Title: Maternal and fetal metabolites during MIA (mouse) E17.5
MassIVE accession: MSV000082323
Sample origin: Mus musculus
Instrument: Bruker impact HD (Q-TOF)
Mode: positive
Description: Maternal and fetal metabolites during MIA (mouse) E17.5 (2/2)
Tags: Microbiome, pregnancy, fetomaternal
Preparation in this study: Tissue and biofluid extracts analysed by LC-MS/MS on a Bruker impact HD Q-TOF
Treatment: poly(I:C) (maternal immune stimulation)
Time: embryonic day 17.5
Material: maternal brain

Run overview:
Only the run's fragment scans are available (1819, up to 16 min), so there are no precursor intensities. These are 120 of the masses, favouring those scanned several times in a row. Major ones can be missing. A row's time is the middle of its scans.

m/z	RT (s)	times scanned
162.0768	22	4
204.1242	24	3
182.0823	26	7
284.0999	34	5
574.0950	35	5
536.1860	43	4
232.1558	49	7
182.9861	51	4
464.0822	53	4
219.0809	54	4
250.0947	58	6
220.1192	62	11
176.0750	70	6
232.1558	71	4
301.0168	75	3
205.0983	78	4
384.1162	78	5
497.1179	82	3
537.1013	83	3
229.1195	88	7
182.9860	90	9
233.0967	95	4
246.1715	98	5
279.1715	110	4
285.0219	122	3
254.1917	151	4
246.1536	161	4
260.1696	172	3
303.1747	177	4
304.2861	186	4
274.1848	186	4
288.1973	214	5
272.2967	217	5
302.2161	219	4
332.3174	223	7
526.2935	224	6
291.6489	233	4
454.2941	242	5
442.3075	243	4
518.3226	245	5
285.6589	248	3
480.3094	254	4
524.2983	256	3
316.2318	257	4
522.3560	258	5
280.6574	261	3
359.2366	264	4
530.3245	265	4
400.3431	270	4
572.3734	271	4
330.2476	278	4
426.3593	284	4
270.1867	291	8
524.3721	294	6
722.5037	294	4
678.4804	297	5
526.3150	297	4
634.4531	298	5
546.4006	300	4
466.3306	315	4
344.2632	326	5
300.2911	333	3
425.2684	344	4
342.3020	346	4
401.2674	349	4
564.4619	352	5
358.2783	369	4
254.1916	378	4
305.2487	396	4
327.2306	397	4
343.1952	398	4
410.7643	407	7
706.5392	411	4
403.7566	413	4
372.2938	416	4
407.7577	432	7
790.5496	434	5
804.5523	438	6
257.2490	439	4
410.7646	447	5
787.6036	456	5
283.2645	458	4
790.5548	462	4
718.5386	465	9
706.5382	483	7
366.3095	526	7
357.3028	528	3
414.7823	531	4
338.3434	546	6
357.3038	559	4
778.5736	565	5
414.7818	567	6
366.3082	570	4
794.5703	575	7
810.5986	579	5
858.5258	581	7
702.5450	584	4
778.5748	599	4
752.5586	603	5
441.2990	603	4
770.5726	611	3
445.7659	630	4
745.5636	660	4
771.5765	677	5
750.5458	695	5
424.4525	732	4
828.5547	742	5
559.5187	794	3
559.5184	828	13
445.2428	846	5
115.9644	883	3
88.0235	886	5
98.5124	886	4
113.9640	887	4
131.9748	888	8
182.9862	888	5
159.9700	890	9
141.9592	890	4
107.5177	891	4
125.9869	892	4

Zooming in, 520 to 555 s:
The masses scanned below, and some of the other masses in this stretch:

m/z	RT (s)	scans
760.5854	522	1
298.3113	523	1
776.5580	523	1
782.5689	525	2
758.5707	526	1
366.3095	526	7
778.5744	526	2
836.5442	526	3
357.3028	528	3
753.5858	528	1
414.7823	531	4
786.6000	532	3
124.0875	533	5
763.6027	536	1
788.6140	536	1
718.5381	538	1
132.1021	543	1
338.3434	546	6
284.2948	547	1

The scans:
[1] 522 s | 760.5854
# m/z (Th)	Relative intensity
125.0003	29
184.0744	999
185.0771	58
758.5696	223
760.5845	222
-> Ion C42H83NO8P+, likely [M+H]+ of C42H82NO8P; structure open. Likely class: Glycerophospholipids.

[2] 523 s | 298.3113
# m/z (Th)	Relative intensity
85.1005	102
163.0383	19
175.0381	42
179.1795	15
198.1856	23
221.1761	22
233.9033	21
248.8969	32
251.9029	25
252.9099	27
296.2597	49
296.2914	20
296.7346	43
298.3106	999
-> Ion C19H40NO+, likely [M+H]+ of C19H39NO; structure open.

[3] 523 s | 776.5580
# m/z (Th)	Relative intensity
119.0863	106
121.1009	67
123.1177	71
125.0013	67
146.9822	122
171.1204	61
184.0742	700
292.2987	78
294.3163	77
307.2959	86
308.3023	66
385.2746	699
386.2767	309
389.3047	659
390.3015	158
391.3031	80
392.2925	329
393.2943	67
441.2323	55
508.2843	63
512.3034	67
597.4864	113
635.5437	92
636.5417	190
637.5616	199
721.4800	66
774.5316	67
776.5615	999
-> Ion formula C45H79NO7P+; adduct and structure open.
Annotated peaks: 776.5615 C45H79NO7P+ precursor | 635.5437 C43H71O3+ | 508.2843 C27H43NO6P+ | 390.3015 C24H40NO3+ | 389.3047 C25H41O3+ | 385.2746 C25H37O3+ | 294.3163 C20H40N+ | 292.2987 C20H38N+ | 184.0742 C5H15NO4P+ | 123.1177 C9H15+ | 121.1009 C9H13+ | 119.0863 C9H11+

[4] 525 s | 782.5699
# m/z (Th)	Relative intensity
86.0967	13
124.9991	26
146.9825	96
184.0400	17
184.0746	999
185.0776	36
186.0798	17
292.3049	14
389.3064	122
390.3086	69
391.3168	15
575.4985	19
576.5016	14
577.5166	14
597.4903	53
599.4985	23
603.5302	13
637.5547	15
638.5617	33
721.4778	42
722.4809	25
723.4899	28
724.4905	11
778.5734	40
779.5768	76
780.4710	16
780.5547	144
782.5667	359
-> Ion formula C42H82NNaO8P+; adduct and structure open.
Annotated peaks: 782.5667 C42H82NNaO8P+ precursor | 597.4903 C39H65O4+ | 389.3064 C25H41O3+ | 146.9825 C2H5NaO4P+

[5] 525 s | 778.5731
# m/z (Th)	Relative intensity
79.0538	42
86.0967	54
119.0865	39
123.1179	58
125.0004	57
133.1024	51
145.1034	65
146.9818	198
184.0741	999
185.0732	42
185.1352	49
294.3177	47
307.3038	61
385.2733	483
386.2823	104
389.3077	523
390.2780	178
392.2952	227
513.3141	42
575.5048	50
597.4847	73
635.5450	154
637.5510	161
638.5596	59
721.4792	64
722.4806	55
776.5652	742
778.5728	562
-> Mass differences fit C2H8NO4P to 637.5510. By mass alone: 123.1179 C9H15+, 86.0967 C5H12N+.

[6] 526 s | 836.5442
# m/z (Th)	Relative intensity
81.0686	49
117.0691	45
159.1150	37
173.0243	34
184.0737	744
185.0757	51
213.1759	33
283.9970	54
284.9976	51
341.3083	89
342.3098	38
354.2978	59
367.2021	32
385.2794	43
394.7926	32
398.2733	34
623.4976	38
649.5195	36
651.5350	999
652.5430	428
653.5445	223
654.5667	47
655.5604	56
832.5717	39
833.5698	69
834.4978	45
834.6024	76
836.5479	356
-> PS 40:6, C46H78NO10P, [M+H]+; phosphatidylserine by its class-specific fragments. Sum composition; the individual chains are not resolved.
Annotated peaks: 836.5479 C46H79NO10P+ precursor | 652.5430 C39H75NO4P+ | 354.2978 C21H40NO3+ | 283.9970 C10H7NO7P+ | 117.0691 C9H9+

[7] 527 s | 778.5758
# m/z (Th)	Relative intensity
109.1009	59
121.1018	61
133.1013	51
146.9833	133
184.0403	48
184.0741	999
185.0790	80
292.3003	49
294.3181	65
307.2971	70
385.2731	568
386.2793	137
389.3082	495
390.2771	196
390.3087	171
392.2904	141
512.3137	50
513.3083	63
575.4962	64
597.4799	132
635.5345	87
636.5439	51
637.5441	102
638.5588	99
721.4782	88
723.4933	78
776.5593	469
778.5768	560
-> Tentative composition C45H81NO7P+. This spectrum alone may not be enough to confirm it.
Annotated peaks: 778.5768 C45H81NO7P+ precursor | 512.3137 C27H47NO6P+ | 392.2904 C20H43NO4P+ | 292.3003 C20H38N+ | 184.0741 C5H15NO4P+ | 184.0403 C11H6NO2+ | 146.9833 C4H4O4P+ | 133.1013 C10H13+ | 121.1018 C9H13+ | 109.1009 C8H13+

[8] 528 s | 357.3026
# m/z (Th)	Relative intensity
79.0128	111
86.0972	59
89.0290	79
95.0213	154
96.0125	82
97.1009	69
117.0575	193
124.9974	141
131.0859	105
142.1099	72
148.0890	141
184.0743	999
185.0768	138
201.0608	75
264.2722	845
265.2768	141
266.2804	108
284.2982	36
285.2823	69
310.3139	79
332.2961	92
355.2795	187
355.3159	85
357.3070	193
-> By mass alone: 131.0859 C10H11+, 97.1009 C7H13+, 86.0972 C5H12N+.

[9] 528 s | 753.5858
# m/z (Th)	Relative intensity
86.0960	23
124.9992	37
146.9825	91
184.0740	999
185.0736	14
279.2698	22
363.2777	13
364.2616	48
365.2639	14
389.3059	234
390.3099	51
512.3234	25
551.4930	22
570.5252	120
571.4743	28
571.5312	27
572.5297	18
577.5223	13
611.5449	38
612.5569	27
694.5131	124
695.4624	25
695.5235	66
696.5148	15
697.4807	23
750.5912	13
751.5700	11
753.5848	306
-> Tentative composition C41H83N2NaO6P+. Another ion of the same compound would help confirm this.
Annotated peaks: 753.5848 C41H83N2NaO6P+ precursor | 694.5131 C38H74NNaO6P+ loss of C3H9N | 146.9825 C2H5NaO4P+

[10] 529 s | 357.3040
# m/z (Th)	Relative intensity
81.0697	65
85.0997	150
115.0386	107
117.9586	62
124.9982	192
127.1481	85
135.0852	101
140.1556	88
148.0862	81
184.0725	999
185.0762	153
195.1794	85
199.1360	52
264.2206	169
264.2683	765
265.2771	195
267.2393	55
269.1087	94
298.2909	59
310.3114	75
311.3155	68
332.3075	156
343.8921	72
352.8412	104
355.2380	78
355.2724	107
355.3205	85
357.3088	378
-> By mass alone: 127.1481 C9H19+, 115.0386 C5H7O3+, 81.0697 C6H9+.

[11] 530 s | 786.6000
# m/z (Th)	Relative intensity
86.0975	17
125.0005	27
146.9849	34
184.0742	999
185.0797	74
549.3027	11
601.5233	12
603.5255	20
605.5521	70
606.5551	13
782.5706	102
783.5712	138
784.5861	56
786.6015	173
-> Ion formula C44H85NO8P+; adduct and structure open. Likely class: Glycerophospholipids.
Annotated peaks: 786.6015 C44H85NO8P+ precursor | 605.5521 C39H73O4+ | 184.0742 C5H15NO4P+

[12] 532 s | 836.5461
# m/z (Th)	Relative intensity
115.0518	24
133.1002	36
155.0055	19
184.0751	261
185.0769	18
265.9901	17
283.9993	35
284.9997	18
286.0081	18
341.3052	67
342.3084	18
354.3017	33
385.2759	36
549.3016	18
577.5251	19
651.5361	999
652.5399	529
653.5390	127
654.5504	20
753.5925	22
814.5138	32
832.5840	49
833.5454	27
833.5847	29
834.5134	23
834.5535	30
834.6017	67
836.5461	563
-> Fragments are those of a phosphatidylserine. Mass fits PS 40:6, C46H78NO10P, as [M+H]+. Only the total of carbons and double bonds is known.
Annotated peaks: 836.5461 C46H79NO10P+ precursor | 341.3052 C21H41O3+

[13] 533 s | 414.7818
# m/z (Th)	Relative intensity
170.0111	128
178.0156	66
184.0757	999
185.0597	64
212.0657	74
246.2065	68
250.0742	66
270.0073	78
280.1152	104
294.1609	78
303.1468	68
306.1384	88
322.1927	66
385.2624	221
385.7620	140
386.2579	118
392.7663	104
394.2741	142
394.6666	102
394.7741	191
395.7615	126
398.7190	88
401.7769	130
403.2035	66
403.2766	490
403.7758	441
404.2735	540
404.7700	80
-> Mass differences fit HF to 394.7741.

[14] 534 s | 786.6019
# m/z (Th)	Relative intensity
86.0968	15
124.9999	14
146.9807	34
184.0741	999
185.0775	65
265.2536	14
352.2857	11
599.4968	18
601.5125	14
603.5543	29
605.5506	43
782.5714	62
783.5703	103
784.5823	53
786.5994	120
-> Ion formula C44H85NO8P+; adduct and structure open.
Annotated peaks: 786.5994 C44H85NO8P+ precursor | 605.5506 C39H73O4+ | 184.0741 C5H15NO4P+

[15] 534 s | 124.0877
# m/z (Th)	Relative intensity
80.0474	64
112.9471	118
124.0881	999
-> Tentative composition C6H10N3+. This scan alone may not settle the call.

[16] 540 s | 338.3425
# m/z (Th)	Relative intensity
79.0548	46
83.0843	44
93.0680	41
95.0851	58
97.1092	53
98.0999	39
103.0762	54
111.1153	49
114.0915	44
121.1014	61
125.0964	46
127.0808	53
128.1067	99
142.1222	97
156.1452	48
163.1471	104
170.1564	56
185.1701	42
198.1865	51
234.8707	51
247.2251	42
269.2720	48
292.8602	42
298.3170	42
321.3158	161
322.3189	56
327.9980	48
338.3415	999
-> Tentative composition C22H44NO+.

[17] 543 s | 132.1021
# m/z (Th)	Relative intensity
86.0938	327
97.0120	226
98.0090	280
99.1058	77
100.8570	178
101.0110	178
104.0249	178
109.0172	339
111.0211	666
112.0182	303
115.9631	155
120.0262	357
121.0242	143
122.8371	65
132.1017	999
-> Ion formula C6H14NO2+; adduct and structure open. Much of the strong signal is not assigned to this ion.

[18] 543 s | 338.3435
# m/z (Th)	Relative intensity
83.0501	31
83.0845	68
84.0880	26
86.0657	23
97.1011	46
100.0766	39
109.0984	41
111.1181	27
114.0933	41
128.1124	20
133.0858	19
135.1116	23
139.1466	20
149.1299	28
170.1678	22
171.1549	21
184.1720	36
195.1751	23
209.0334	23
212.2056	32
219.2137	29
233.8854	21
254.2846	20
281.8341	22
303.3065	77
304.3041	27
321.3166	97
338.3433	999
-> Ion C22H44NO+, likely [M+H]+ of C22H43NO; structure open.

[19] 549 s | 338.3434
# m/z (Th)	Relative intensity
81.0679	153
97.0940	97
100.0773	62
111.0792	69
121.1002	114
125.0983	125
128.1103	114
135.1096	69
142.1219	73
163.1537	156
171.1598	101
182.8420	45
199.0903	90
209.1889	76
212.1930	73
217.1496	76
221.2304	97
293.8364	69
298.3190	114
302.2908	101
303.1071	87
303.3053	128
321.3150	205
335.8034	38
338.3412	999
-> Ion C22H44NO+, likely [M+H]+ of C22H43NO; structure open.

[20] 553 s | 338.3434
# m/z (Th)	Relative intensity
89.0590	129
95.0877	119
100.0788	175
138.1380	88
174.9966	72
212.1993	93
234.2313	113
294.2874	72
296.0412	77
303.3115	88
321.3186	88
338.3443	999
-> Tentative composition C22H44NO+.

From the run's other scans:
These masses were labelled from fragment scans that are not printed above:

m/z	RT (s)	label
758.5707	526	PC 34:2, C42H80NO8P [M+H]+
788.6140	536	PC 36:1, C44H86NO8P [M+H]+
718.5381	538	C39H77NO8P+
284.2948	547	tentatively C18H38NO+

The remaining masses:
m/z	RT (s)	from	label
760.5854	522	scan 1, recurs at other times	probably C42H82NO8P [M+H]+ (perhaps background, or a peak's tail)
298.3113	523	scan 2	probably C19H39NO [M+H]+
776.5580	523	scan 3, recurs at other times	C45H79NO7P+ (perhaps background, or a peak's tail)
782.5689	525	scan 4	C42H82NNaO8P+
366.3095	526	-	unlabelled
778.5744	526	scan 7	tentatively C45H81NO7P+
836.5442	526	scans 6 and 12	PS 40:6, C46H78NO10P [M+H]+
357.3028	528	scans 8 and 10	unlabelled
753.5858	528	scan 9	tentatively C41H83N2NaO6P+
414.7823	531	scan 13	unlabelled
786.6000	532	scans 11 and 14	C44H85NO8P+
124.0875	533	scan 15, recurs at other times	tentatively C6H10N3+ (perhaps background, or a peak's tail)
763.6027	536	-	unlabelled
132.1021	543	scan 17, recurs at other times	probably C6H14NO2+ (the spectrum may be mixed) (perhaps background, or a peak's tail)
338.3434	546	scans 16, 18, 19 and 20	probably C22H43NO [M+H]+